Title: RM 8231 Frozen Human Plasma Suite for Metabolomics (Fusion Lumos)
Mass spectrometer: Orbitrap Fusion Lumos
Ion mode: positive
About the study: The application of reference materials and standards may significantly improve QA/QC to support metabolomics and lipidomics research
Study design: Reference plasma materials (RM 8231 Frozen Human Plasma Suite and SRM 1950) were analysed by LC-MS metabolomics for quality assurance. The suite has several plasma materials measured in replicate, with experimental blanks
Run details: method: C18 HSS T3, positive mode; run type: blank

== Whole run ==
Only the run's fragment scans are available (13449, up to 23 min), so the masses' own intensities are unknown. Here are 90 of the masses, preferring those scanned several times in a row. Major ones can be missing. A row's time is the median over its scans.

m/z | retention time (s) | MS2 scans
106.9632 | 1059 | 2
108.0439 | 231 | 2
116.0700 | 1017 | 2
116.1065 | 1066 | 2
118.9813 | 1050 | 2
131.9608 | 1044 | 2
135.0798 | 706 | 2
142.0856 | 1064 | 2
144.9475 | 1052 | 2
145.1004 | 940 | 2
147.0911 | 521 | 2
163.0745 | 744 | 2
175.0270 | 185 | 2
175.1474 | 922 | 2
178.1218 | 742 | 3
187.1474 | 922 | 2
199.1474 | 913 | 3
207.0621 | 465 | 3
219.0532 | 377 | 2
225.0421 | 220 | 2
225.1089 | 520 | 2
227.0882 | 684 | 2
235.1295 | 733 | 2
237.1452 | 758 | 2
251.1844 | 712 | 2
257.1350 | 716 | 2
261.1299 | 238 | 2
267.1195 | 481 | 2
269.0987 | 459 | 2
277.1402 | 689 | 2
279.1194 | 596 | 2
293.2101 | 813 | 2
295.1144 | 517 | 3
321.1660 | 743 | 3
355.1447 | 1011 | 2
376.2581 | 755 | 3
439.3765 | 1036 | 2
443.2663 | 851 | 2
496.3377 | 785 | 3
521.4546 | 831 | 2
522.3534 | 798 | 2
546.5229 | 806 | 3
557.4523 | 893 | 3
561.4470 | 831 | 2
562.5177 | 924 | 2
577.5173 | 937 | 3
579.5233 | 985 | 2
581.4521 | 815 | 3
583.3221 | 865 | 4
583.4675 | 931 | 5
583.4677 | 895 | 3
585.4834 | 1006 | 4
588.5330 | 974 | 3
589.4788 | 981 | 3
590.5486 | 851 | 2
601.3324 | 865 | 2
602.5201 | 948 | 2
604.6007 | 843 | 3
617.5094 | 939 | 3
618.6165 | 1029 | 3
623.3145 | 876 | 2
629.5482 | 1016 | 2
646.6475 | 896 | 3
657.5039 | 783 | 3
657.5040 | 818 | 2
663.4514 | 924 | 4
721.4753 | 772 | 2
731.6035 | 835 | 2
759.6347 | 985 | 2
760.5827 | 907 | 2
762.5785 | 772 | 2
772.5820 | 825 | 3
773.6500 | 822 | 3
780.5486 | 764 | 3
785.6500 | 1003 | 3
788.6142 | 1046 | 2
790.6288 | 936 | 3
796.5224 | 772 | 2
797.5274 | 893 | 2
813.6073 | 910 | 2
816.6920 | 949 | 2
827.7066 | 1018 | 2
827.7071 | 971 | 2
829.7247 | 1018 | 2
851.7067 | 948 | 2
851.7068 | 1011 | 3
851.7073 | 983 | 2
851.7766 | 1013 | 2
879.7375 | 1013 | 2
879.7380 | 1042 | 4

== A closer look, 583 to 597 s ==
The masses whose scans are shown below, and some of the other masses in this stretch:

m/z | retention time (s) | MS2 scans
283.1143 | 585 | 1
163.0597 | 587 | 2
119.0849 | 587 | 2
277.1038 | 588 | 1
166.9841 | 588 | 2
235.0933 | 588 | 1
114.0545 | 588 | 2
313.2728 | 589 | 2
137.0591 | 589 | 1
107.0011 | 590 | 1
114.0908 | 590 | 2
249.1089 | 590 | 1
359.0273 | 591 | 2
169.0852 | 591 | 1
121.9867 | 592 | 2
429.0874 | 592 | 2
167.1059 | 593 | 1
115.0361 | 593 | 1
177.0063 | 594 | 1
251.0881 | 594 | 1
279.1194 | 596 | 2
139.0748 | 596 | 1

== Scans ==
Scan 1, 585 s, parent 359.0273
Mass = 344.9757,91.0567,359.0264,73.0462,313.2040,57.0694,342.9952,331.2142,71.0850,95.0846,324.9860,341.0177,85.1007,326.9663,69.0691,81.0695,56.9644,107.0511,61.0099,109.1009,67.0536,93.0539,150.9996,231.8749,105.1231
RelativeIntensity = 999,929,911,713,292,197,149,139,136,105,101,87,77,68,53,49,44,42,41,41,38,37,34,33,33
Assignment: Low-mass fragments fit 95.0846 C7H11+, 85.1007 C6H13+, 71.0850 C5H11+, 69.0691 C5H9+, 57.0694 C4H9+. No formula scored well. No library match.

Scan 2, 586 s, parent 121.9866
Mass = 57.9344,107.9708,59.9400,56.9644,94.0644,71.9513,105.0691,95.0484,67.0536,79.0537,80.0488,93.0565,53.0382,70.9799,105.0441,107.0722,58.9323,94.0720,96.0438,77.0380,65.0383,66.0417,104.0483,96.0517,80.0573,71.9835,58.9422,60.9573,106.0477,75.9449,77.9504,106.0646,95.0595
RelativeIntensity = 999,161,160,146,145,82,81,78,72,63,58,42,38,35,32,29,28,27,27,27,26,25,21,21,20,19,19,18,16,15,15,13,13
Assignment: No formula scored well. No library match.

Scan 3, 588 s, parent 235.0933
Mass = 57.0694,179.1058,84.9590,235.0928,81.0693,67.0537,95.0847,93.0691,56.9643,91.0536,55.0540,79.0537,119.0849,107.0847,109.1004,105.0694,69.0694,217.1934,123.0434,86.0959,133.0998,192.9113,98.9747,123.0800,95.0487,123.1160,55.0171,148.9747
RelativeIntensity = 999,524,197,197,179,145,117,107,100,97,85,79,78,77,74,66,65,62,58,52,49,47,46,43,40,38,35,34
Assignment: Likely formula C11H16O4 ([M+Na]+, ion C11H16NaO4+).
Peak assignments: 55.0540 = C4H7+ (loss of C7H9NaO4); 57.0694 = C4H9+ (loss of C7H7NaO4); 67.0537 = C5H7+ (loss of C6H9NaO4); 69.0694 = C5H9+ (loss of C6H7NaO4); 79.0537 = C6H7+ (loss of C5H9NaO4); 81.0693 = C6H9+ (loss of C5H7NaO4); 91.0536 = C7H7+ (loss of C4H9NaO4); 93.0691 = C7H9+ (loss of C4H7NaO4); 95.0847 = C7H11+ (loss of C4H5NaO4); 105.0694 = C8H9+ (loss of C3H7NaO4); 107.0847 = C8H11+ (loss of C3H5NaO4); 109.1004 = C8H13+ (loss of C3H3NaO4); 119.0849 = C9H11+ (loss of C2H5NaO4); 123.0434 = C7H7O2+ (loss of C4H9NaO2); 123.0800 = C8H11O+ (loss of C3H5NaO3); 133.0998 = C10H13+ (loss of CH3NaO4); 235.0928 = precursor

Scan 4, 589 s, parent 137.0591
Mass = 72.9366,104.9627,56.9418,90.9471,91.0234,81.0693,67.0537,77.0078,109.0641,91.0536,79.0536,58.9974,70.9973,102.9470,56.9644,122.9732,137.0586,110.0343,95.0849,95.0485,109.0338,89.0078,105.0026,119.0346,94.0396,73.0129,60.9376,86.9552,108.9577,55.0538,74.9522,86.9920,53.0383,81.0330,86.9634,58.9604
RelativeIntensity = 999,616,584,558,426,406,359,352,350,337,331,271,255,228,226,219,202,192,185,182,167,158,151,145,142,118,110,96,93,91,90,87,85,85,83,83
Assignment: Ion formula probably C8H9O2+. The call may need more than this one scan. Some main peaks are unassigned, so the spectrum may be mixed.

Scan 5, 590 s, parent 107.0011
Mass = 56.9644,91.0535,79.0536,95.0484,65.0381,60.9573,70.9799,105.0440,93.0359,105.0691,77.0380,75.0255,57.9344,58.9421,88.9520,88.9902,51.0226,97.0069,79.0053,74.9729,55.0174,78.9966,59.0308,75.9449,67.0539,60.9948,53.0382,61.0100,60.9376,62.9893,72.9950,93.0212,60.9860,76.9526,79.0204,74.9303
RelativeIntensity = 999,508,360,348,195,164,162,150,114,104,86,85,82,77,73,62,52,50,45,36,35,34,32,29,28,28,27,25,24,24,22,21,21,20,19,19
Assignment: Precursor loses 2 H2O to 70.9799. No formula scored well. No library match.

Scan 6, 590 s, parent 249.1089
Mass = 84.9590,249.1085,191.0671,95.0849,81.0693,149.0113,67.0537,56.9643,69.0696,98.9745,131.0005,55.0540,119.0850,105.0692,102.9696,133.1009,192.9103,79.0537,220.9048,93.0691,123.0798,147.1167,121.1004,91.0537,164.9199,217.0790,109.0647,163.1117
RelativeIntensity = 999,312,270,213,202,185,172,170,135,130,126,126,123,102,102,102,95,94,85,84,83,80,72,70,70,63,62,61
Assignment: Ion formula probably C12H18NaO4+.

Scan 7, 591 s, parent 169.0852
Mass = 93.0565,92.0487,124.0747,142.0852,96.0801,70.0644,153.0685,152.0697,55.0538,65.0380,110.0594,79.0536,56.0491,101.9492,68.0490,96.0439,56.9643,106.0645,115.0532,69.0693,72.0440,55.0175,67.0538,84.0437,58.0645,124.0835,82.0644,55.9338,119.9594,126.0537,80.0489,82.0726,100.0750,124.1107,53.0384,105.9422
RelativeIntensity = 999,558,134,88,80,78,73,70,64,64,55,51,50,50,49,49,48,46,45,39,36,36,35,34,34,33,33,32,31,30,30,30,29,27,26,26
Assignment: Low-mass fragments fit 124.0747 C7H10NO+, 110.0594 C6H8NO+, 96.0801 C6H10N+, 92.0487 C6H6N+, 79.0536 C6H7+, 65.0380 C5H5+, 55.0538 C4H7+. No formula scored well. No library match.

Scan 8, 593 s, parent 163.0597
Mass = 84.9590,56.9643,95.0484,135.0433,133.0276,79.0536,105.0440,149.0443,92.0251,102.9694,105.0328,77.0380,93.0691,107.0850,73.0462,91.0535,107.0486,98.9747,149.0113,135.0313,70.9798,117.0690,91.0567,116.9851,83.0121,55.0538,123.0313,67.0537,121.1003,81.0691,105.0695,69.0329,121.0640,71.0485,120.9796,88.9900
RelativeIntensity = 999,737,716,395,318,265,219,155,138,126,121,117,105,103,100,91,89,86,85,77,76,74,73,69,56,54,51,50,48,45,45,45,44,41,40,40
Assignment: Ion formula probably C6H11O5+. Some main peaks are unassigned, so the spectrum may be mixed.

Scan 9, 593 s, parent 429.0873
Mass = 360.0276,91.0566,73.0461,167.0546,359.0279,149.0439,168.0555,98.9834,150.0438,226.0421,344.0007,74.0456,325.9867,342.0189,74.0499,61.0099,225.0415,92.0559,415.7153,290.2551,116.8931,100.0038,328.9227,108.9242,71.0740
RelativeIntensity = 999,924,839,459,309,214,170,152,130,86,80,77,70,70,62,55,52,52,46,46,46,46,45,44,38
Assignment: Likely siloxane background ion. This scan alone may not settle the call.

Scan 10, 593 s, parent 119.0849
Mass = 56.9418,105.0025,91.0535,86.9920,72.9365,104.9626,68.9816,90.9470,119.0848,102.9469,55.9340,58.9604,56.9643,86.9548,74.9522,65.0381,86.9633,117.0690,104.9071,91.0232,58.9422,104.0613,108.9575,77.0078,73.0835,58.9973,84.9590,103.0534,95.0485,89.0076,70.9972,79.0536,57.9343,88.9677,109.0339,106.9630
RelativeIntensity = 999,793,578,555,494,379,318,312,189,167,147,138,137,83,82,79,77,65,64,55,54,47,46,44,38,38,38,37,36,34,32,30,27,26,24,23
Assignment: Ion formula probably C9H11+. May be an in-source fragment. Some main peaks are unassigned, so the spectrum may be mixed.

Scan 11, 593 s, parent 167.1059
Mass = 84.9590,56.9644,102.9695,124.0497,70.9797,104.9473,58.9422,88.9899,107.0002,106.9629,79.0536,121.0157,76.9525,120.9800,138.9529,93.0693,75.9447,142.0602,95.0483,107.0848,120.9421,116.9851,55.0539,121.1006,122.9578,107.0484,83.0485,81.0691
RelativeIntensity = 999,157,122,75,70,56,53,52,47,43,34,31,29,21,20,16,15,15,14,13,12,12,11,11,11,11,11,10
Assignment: Likely formula C10H14O2 ([M+H]+, ion C10H15O2+). Some main peaks are unassigned, so the spectrum may be mixed.

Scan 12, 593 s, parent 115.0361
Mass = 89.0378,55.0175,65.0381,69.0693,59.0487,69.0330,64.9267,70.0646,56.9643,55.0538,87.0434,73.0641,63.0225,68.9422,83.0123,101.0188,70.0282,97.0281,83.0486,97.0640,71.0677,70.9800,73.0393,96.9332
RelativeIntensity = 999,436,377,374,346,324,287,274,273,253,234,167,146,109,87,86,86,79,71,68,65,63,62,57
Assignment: Low-mass fragments fit 73.0393 C2H5N2O+, 70.0282 C3H4NO+, 59.0487 C3H7O+. No formula scored well. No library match.

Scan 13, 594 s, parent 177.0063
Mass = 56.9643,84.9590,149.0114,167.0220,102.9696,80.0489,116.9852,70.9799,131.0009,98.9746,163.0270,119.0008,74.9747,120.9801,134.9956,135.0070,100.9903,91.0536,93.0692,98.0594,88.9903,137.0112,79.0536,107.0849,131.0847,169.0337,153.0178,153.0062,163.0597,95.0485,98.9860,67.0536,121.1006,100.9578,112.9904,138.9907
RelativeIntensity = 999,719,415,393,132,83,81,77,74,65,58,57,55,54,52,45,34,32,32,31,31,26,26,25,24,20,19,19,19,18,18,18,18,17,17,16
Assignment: Probably not a sample metabolite as such: calcium adduct ion, CaC4H9O5+.

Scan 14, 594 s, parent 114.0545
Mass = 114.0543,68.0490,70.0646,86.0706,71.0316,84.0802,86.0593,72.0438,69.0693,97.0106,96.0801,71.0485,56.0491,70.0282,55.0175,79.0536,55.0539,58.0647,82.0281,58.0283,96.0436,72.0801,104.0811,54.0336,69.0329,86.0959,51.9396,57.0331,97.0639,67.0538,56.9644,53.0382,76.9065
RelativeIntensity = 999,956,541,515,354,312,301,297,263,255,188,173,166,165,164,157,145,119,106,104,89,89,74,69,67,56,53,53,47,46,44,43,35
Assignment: Likely formula C5H7NO2 ([M+H]+, ion C5H8NO2+).
Peak assignments: 53.0382 = C4H5+ (loss of CH3NO2); 54.0336 = C3H4N+ (loss of C2H4O2); 55.0175 = C3H3O+ (loss of C2H5NO); 55.0539 = C4H7+ (loss of CHNO2); 56.0491 = C3H6N+ (loss of C2H2O2); 57.0331 = C3H5O+ (loss of C2H3NO); 58.0283 = C2H4NO+ (loss of C3H4O); 58.0647 = C3H8N+ (loss of C2O2); 68.0490 = C4H6N+ (loss of CH2O2); 69.0329 = C4H5O+ (loss of CH3NO); 70.0282 = C3H4NO+ (loss of C2H4O); 70.0646 = C4H8N+ (loss of CO2); 71.0485 = C4H7O+ (loss of HNCO); 72.0438 = C3H6NO+ (loss of C2H2O); 82.0281 = C4H4NO+ (loss of CH4O); 86.0593 = C4H8NO+ (loss of CO); 96.0436 = C5H6NO+ (loss of H2O); 114.0543 = precursor

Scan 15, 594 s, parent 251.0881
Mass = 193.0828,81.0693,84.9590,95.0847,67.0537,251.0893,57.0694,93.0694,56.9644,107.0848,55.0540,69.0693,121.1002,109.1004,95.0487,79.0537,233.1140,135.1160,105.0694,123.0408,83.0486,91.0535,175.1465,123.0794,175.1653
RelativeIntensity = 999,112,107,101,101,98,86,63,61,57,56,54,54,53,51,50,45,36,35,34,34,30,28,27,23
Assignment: Likely formula C11H16O5 ([M+Na]+, ion C11H16NaO5+).
Peak assignments: 55.0540 = C4H7+ (loss of C7H9NaO5); 57.0694 = C4H9+ (loss of C7H7NaO5); 67.0537 = C5H7+ (loss of C6H9NaO5); 69.0693 = C5H9+ (loss of C6H7NaO5); 79.0537 = C6H7+ (loss of C5H9NaO5); 81.0693 = C6H9+ (loss of C5H7NaO5); 93.0694 = C7H9+ (loss of C4H7NaO5); 95.0487 = C6H7O+ (loss of C5H9NaO4); 95.0847 = C7H11+ (loss of C4H5NaO5); 107.0848 = C8H11+ (loss of C3H5NaO5); 109.1004 = C8H13+ (loss of C3H3NaO5); 121.1002 = C9H13+ (loss of C2H3NaO5); 193.0828 = C9H14NaO3+ (loss of C2H2O2); 251.0893 = precursor

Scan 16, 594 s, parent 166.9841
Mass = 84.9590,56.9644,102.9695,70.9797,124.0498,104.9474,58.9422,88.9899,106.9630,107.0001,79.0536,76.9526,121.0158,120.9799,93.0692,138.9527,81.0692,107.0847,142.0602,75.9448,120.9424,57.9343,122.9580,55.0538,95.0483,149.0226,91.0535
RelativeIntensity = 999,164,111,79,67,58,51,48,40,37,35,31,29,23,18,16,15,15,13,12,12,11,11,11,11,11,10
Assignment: Likely inorganic or metal-containing ion.

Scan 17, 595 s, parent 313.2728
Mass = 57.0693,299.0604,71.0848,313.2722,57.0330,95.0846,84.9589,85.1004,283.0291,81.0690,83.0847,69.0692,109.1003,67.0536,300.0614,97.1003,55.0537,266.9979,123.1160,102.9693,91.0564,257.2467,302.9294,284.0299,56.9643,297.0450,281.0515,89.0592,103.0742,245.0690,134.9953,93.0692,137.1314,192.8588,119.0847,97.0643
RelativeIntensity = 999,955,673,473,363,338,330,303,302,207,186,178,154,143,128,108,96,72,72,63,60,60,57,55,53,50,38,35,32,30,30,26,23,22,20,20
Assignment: A weak lead: MG 16:0, C19H38O4, [M+H-H2O]+.
Peak assignments: 55.0537 = C4H7+; 57.0330 = C3H5O+; 57.0693 = C4H9+; 67.0536 = C5H7+; 69.0692 = C5H9+; 71.0848 = C5H11+; 81.0690 = C6H9+; 83.0847 = C6H11+; 85.1004 = C6H13+; 95.0846 = C7H11+; 97.1003 = C7H13+; 109.1003 = C8H13+; 123.1160 = C9H15+ (loss of C10H22O3); 313.2722 = precursor

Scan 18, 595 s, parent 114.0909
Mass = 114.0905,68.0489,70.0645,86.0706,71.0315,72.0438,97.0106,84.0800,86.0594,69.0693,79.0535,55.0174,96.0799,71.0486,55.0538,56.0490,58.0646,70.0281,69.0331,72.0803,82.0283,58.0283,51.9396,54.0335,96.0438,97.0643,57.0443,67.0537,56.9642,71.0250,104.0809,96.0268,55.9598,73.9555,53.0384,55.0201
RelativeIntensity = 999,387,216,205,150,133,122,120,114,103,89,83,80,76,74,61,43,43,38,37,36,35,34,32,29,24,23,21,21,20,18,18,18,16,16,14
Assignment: Likely formula C6H11NO ([M+H]+, ion C6H12NO+).
Candidates for C6H11NO [M+H]+, with the chance of each: Caprolactam, OC1=NCCCCC1: 33%; 2-imino-4-methylpentanal, CC(C)CC(=N)C=O: 5%; 2-iminohexanal, CCCCC(=N)C=O: 5%; other: 57%
Peak assignments: 53.0384 = C4H5+ (loss of C2H7NO); 54.0335 = C3H4N+ (loss of C3H8O); 55.0174 = C3H3O+ (loss of C3H9N); 55.0538 = C4H7+ (loss of C2H5NO); 56.0490 = C3H6N+ (loss of C3H6O); 58.0283 = C2H4NO+ (loss of C4H8); 58.0646 = C3H8N+ (loss of C3H4O); 67.0537 = C5H7+ (loss of CH5NO); 68.0489 = C4H6N+ (loss of C2H6O); 69.0331 = C4H5O+ (loss of C2H7N); 69.0693 = C5H9+ (loss of CH3NO); 70.0281 = C3H4NO+ (loss of C3H8); 70.0645 = C4H8N+ (loss of C2H4O); 71.0486 = C4H7O+ (loss of C2H5N); 72.0438 = C3H6NO+ (loss of C3H6); 72.0803 = C4H10N+ (loss of C2H2O); 79.0535 = C6H7+ (loss of H2O + NH3); 84.0800 = C5H10N+ (loss of CH2O); 86.0594 = C4H8NO+ (loss of C2H4); 96.0799 = C6H10N+ (loss of H2O); 97.0643 = C6H9O+ (loss of NH3); 114.0905 = precursor

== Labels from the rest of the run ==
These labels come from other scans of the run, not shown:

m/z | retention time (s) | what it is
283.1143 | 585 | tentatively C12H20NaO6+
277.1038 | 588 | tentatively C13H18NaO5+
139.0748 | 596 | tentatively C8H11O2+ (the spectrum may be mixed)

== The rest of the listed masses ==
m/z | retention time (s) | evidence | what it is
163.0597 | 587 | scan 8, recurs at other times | tentatively C6H11O5+ (the spectrum may be mixed) (perhaps background, or a peak's tail)
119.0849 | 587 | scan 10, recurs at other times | tentatively C9H11+ (the spectrum may be mixed) (perhaps background, or a peak's tail)
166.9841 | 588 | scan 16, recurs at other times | probably an inorganic or metal-containing ion (perhaps background, or a peak's tail)
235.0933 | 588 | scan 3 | probably C11H16O4 [M+Na]+
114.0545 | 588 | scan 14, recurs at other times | probably C5H7NO2 [M+H]+ (perhaps background, or a peak's tail)
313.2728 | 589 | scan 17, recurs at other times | tentatively MG 16:0, C19H38O4 [M+H-H2O]+ (perhaps background, or a peak's tail)
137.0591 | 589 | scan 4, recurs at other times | tentatively C8H9O2+ (the spectrum may be mixed) (perhaps background, or a peak's tail)
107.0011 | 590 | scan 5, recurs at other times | not assigned (perhaps background, or a peak's tail)
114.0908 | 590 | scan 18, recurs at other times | probably C6H11NO [M+H]+ (perhaps background, or a peak's tail)
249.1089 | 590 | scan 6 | tentatively C12H18NaO4+
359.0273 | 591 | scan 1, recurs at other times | not assigned (perhaps background, or a peak's tail)
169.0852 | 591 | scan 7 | not assigned
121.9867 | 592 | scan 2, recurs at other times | not assigned (perhaps background, or a peak's tail)
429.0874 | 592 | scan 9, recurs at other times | probably a siloxane background ion (perhaps background, or a peak's tail)
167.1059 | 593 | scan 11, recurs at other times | probably C10H14O2 [M+H]+ (the spectrum may be mixed) (perhaps background, or a peak's tail)
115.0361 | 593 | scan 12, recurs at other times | not assigned (perhaps background, or a peak's tail)
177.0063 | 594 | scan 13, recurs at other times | probably a calcium adduct ion (perhaps background, or a peak's tail)
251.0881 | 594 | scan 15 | probably C11H16O5 [M+Na]+
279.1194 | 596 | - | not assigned